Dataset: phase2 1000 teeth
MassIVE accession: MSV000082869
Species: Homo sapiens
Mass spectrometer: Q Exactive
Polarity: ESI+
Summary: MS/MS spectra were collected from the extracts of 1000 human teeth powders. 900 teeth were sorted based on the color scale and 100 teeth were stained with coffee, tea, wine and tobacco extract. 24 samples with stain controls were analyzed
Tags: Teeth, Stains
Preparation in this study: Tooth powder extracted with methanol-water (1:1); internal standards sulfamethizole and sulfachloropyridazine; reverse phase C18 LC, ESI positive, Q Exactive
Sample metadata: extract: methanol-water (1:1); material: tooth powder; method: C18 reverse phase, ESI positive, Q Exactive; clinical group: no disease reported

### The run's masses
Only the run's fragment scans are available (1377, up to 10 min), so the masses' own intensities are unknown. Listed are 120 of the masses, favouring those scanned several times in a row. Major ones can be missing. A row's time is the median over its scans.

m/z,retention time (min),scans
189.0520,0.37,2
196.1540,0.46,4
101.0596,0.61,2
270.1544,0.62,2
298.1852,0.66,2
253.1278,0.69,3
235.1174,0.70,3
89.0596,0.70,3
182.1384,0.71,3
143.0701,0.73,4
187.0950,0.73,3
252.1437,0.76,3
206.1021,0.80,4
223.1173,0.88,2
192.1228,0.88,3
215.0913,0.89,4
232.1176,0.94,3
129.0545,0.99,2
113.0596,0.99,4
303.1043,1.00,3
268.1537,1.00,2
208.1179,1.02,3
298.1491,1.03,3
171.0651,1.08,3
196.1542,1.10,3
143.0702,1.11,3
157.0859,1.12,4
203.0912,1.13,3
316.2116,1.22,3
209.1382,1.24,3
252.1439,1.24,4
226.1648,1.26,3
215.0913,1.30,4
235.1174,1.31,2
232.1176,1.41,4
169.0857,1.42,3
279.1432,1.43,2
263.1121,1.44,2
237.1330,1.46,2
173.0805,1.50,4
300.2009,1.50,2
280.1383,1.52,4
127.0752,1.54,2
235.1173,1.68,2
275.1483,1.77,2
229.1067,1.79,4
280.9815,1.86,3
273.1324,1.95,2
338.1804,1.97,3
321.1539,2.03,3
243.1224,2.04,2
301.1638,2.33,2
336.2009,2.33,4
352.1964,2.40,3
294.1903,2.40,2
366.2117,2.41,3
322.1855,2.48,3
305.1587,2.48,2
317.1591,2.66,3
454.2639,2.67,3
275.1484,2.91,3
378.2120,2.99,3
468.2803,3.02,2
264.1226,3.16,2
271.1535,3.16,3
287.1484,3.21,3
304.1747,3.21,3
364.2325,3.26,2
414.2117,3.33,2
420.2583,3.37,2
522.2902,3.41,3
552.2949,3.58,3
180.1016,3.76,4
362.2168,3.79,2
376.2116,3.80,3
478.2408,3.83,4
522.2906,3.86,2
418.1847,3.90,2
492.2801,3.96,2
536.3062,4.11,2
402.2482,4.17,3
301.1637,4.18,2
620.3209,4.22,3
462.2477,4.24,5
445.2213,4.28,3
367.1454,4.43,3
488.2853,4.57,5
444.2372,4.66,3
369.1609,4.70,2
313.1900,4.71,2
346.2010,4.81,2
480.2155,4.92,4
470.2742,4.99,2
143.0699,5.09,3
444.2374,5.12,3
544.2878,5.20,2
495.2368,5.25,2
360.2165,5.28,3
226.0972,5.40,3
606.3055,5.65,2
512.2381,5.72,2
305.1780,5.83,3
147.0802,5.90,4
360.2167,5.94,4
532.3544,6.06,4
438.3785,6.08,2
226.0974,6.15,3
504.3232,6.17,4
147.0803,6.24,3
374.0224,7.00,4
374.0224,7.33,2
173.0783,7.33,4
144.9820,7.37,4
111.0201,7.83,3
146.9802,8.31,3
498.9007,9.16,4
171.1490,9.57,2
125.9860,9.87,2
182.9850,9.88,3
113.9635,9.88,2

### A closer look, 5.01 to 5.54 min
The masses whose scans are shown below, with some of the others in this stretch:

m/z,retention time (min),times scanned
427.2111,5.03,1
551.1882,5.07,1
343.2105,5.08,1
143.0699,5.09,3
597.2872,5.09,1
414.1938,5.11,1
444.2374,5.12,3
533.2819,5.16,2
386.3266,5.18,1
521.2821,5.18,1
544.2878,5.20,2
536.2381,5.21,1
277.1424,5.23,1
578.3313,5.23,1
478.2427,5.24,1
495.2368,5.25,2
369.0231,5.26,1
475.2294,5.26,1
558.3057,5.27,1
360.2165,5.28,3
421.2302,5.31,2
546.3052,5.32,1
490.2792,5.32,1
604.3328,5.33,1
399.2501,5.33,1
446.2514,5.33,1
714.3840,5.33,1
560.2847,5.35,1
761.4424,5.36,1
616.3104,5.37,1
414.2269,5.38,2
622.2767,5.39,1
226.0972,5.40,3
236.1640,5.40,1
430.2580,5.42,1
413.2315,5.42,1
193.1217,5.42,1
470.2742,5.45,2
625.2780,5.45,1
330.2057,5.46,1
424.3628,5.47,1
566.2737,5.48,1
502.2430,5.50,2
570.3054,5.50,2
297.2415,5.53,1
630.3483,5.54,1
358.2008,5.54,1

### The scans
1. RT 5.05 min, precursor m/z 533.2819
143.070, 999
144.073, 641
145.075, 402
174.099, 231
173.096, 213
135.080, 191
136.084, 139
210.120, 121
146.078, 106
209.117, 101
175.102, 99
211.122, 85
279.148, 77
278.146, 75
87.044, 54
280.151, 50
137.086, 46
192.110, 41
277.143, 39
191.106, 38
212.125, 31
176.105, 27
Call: Small ions: 143.070 C7H11O3+, 135.080 C9H11O+, 87.044 C4H7O2+.

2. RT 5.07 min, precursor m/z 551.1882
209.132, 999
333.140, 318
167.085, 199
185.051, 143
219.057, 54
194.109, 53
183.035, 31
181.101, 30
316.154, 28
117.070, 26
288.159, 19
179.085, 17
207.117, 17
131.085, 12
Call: Not annotated.

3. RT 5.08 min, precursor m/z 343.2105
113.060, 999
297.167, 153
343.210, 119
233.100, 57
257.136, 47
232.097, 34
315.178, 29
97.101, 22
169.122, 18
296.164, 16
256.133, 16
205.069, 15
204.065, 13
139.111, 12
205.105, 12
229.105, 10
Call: Small ions: 113.060 C6H9O2+. Formula candidates: C18H31O6+ 0.27.

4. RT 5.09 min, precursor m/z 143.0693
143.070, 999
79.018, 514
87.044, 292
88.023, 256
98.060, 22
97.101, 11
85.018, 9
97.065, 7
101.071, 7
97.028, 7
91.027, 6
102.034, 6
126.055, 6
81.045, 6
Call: Likely formula C7H10O3 ([M+H]+, ion C7H11O3+).
Chance of each structure for C7H10O3 [M+H]+: Glycidyl methacrylate, C=C(C)C(=O)OCC1CO1, p=25% | C#CCOC(=O)CC(C)O (in silico), p=13% | not listed, p=62%
Peak formulas, by exact mass: 79.018: C5H3O+ | 87.044: C4H7O2+ | 143.070: C7H11O3+ (precursor)

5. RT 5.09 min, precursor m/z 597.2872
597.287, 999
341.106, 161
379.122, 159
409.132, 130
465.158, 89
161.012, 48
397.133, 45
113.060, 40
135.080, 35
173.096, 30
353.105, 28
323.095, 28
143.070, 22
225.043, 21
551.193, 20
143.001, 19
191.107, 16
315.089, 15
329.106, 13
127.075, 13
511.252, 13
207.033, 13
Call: Small ions: 143.070 C7H11O3+, 135.080 C9H11O+, 127.075 C7H11O2+, 113.060 C6H9O2+.

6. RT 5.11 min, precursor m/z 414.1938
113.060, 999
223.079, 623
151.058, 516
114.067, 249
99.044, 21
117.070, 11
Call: Formula candidates: C20H32NO6S+ 0.85. Under C20H32NO6S+: assigned ions: 223.079 C12H15O2S+, 151.058 C9H11S+, 113.060 C6H9O2+.

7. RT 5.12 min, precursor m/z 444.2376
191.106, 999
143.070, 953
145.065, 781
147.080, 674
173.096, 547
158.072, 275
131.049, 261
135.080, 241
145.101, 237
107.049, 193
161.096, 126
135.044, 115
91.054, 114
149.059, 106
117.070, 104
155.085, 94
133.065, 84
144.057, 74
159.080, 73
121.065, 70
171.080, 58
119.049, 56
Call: Tentatively C=C(C)C(=O)OCC(O)COc1ccc(C(C)(C)c2ccc(OCC3CO3)cc2)cc1 or a related isomer (C25H30O6, [M+NH4]+).
Chance of each structure for C25H30O6 [M+NH4]+: C=C(C)C(=O)OCC(O)COc1ccc(C(C)(C)c2ccc(OCC3CO3)cc2)cc1, p=18% | not listed, p=82%
Peak formulas, by exact mass: 91.054: C7H7+ | 107.049: C7H7O+ | 117.070: C9H9+ | 119.049: C8H7O+ | 121.065: C8H9O+ | 131.049: C9H7O+ | 133.065: C9H9O+ | 135.044: C8H7O2+ | 135.080: C9H11O+ | 143.070: C7H11O3+ | 145.065: C10H9O+ | 145.101: C11H13+ | 147.080: C10H11O+ | 149.059: C9H9O2+ | 155.085: C12H11+ | 158.072: C11H10O+• | 159.080: C11H11O+ | 161.096: C11H13O+ | 171.080: C12H11O+ | 173.096: C12H13O+ | 191.106: C12H15O2+

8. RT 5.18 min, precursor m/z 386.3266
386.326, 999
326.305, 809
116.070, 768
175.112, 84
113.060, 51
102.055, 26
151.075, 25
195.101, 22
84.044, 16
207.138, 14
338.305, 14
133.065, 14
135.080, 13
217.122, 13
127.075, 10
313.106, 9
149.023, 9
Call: Composition C22H44NO4+; not identified further.
Peak formulas, by exact mass: 113.060: C6H9O2+ | 116.070: C5H10NO2+ | 175.112: C12H15O+ | 326.305: C20H40NO2+ | 386.326: C22H44NO4+ (precursor)

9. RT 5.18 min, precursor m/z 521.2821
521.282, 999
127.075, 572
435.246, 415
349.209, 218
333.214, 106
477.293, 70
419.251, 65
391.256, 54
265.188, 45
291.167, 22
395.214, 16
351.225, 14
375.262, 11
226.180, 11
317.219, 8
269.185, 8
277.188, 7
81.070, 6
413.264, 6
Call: Tentatively C=C(C)C(=O)OCC(C)OC(=O)NCC(C)(C)CC(C)CCNC(=O)OCC(C)OC(=O)C(=C)C or a related isomer (C25H42N2O8, [M+Na]+).
Peak formulas, by exact mass: 127.075: C7H11O2+ | 265.188: C13H26N2NaO2+ | 333.214: C17H30N2NaO3+ | 349.209: C17H30N2NaO4+ | 391.256: C20H36N2NaO4+ | 419.251: C21H36N2NaO5+ | 435.246: C21H36N2NaO6+ | 477.293: C24H42N2NaO6+ | 521.282: C25H42N2NaO8+ (precursor)

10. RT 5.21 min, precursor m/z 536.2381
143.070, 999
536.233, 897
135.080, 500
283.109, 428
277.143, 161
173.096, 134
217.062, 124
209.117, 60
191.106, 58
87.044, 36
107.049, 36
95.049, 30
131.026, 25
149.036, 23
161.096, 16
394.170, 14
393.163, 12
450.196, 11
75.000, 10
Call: Small ions: 143.070 C7H11O3+, 135.080 C9H11O+. Formula candidates: C25H40NNaO8P+ 0.15.

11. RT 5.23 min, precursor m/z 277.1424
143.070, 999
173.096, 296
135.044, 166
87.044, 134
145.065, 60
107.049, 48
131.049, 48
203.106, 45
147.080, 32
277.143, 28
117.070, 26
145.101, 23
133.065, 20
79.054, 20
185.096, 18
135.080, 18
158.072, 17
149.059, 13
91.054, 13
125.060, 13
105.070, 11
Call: Best ion formula, uncertain: C16H21O4+.
Chance of each structure for C16H20O4 [M+H]+: C=C(C)C(=O)OCC(O)COc1ccc2c(c1)C2CC, p=8% | C=CCc1ccccc1OCC(O)COC(=O)C(=C)C (in silico), p=4% | not listed, p=88%
Peak formulas, by exact mass: 87.044: C4H7O2+ | 107.049: C7H7O+ | 131.049: C9H7O+ | 135.044: C8H7O2+ | 143.070: C7H11O3+ | 145.065: C10H9O+ | 173.096: C12H13O+ | 203.106: C13H15O2+ | 277.143: C16H21O4+ (precursor)

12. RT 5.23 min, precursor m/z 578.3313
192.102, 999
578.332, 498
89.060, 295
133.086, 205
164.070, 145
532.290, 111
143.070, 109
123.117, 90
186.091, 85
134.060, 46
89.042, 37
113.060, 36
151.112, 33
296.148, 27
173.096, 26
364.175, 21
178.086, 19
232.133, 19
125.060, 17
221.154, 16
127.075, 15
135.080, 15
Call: Best ion formula, uncertain: C31H48NO9+. This scan alone may not settle the call.
Peak formulas, by exact mass: 123.117: C9H15+ | 143.070: C7H11O3+ | 164.070: C9H10NO2+ | 186.091: C12H12NO+ | 192.102: C11H14NO2+ | 532.290: C29H42NO8+ | 578.332: C31H48NO9+ (precursor)

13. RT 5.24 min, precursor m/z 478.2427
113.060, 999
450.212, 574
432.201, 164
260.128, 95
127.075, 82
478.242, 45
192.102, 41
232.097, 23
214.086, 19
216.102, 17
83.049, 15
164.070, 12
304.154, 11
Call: Composition C25H36NO8+; not identified further.
Peak formulas, by exact mass: 113.060: C6H9O2+ | 127.075: C7H11O2+ | 192.102: C11H14NO2+ | 260.128: C15H18NO3+ | 432.201: C23H30NO7+ | 450.212: C23H32NO8+ | 478.242: C25H36NO8+ (precursor)

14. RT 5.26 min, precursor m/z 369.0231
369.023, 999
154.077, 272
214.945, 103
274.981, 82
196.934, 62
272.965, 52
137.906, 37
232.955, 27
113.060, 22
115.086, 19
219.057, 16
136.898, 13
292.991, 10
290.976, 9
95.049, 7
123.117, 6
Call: Reads as inorganic or metal-containing ion.

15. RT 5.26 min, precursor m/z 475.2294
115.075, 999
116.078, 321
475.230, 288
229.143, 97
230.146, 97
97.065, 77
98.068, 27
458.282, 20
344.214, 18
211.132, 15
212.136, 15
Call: Best ion formula, uncertain: C24H36NaO8+. This ion alone may not settle the call.
Peak formulas, by exact mass: 97.065: C6H9O+ | 115.075: C6H11O2+ | 229.143: C12H21O4+ | 475.230: C24H36NaO8+ (precursor)

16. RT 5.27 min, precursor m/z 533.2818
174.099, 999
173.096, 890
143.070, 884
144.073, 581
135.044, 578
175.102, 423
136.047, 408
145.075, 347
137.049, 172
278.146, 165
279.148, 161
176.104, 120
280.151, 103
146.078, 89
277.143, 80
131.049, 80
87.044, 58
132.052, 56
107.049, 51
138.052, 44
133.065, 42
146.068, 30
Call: Small ions: 143.070 C7H11O3+, 107.049 C7H7O+, 87.044 C4H7O2+.

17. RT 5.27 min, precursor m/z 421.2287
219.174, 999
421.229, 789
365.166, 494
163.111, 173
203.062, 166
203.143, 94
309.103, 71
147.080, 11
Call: Composition C27H34O2P+; not identified further.

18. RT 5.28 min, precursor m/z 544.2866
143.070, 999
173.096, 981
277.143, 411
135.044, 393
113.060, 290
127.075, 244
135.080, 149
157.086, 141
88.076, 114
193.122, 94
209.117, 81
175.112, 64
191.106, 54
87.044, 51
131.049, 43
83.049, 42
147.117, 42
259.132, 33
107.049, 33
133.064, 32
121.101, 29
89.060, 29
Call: Small ions: 157.086 C8H13O3+, 143.070 C7H11O3+, 135.080 C9H11O+, 127.075 C7H11O2+, 113.060 C6H9O2+, 88.076 C4H10NO+, 87.044 C4H7O2+. Formula candidates: C23H47NO11P+ 0.50; C25H42N3O10+ 0.13.

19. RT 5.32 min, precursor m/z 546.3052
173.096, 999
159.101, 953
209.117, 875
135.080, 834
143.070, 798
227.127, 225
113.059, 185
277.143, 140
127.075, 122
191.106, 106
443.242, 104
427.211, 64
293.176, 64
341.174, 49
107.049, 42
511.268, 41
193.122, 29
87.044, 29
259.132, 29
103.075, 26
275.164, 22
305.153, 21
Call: Tentatively C=C(C)C(=O)OCC(O)COc1ccc(C(C)(C)c2ccc(OCC(O)COC(=O)C(C)(C)C)cc2)cc1 or a related isomer (C30H40O8, [M+NH4]+). Likely class: Benzene and substituted derivatives.
Chance of each structure for C30H40O8 [M+NH4]+: C=C(C)C(=O)OCC(O)COc1ccc(C(C)(C)c2ccc(OCC(O)COC(=O)C(C)(C)C)cc2)cc1, p=41% | C=C(C)C(=O)OCC(O)COc1ccc(C(C)(C)c2ccc(OCC(O)COC(=O)C(C)CC)cc2)cc1 (in silico), p=3% | not listed, p=56%
Peak formulas, by exact mass: 107.049: C7H7O+ | 113.059: C6H9O2+ | 127.075: C7H11O2+ | 135.080: C9H11O+ | 143.070: C7H11O3+ | 159.101: C8H15O3+ | 173.096: C12H13O+ | 191.106: C12H15O2+ | 209.117: C12H17O3+ | 227.127: C12H19O4+ | 277.143: C16H21O4+ | 341.174: C21H25O4+ | 427.211: C25H31O6+ | 443.242: C26H35O6+ | 511.268: C30H39O7+

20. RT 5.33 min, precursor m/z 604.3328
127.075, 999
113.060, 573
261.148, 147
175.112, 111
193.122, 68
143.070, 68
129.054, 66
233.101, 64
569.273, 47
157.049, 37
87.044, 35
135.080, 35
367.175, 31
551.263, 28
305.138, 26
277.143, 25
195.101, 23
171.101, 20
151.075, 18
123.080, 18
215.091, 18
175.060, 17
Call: Small ions: 143.070 C7H11O3+, 129.054 C6H9O3+, 127.075 C7H11O2+, 113.060 C6H9O2+. Formula candidates: C29H50NO12+ 0.33.

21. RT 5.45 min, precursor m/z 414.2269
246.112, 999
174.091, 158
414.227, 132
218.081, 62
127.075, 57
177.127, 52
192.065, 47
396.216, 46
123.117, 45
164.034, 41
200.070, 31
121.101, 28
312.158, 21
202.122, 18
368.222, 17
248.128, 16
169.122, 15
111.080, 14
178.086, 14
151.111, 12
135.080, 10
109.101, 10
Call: Likely formula C24H31NO5 ([M+H]+, ion C24H32NO5+). Likely class: Benzene and substituted derivatives.
Peak formulas, by exact mass: 123.117: C9H15+ | 127.075: C7H11O2+ | 164.034: C8H6NO3+ | 174.091: C11H12NO+ | 177.127: C12H17O+ | 192.065: C10H10NO3+ | 218.081: C12H12NO3+ | 246.112: C14H16NO3+ | 396.216: C24H30NO4+ | 414.227: C24H32NO5+ (precursor)

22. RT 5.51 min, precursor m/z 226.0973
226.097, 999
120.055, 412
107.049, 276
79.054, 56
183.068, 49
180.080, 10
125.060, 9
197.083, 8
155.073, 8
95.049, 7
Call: Drometrizole, C13H11N3O, [M+H]+, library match (level 2). SMILES Cc1ccc(O)c(-n2nc3ccccc3n2)c1 Stereochemistry is not determined.
Peak formulas, by exact mass: 79.054: C6H7+ | 107.049: C7H7O+ (*c1cc(C)ccc1O) | 120.055: C6H6N3+ (*n1nc2ccccc2n1) | 183.068: C12H9NO+• | 226.097: C13H12N3O+ (precursor)

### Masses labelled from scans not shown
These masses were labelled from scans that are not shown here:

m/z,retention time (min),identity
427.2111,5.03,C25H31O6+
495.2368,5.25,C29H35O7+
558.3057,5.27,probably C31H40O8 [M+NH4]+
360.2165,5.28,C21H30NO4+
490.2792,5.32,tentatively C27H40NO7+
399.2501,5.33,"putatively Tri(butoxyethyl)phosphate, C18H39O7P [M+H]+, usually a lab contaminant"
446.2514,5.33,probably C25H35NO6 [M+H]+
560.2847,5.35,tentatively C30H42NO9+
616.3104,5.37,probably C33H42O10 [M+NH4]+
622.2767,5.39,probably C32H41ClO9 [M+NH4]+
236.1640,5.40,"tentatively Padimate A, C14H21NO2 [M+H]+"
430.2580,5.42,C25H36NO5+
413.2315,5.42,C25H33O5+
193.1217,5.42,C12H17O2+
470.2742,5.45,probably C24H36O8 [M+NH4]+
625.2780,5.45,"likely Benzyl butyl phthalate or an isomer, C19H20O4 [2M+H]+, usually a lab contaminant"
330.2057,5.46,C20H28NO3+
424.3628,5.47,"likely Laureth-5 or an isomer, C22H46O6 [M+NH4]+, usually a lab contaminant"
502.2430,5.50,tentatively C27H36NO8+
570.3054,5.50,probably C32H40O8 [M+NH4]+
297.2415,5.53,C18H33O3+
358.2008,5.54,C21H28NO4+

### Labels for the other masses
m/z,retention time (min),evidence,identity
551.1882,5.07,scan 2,no label
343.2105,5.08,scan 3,no label
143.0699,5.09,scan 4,probably C7H10O3 [M+H]+
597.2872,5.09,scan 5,no label
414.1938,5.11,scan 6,no label
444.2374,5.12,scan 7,"tentatively C=C(C)C(=O)OCC(O)COc1ccc(C(C)(C)c2ccc(OCC3CO3)cc2)cc1 or an isomer, C25H30O6 [M+NH4]+"
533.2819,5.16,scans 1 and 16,no label
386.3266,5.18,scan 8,C22H44NO4+
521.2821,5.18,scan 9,"tentatively C=C(C)C(=O)OCC(C)OC(=O)NCC(C)(C)CC(C)CCNC(=O)OCC(C)OC(=O)C(=C)C or an isomer, C25H42N2O8 [M+Na]+"
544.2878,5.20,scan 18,no label
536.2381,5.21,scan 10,no label
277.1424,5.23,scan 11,tentatively C16H21O4+
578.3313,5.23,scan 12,tentatively C31H48NO9+
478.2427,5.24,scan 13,C25H36NO8+
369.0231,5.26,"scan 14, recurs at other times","probably an inorganic or metal-containing ion (perhaps background, or a peak's tail)"
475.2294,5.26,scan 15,tentatively C24H36NaO8+
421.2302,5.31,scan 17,probably C27H34O2P+
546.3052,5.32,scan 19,"tentatively C=C(C)C(=O)OCC(O)COc1ccc(C(C)(C)c2ccc(OCC(O)COC(=O)C(C)(C)C)cc2)cc1 or an isomer, C30H40O8 [M+NH4]+, usually a lab contaminant"
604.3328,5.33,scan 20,no label
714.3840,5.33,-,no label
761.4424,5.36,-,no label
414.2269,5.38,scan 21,probably C24H31NO5 [M+H]+
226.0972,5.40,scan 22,"putatively Drometrizole, C13H11N3O [M+H]+, usually a lab contaminant"
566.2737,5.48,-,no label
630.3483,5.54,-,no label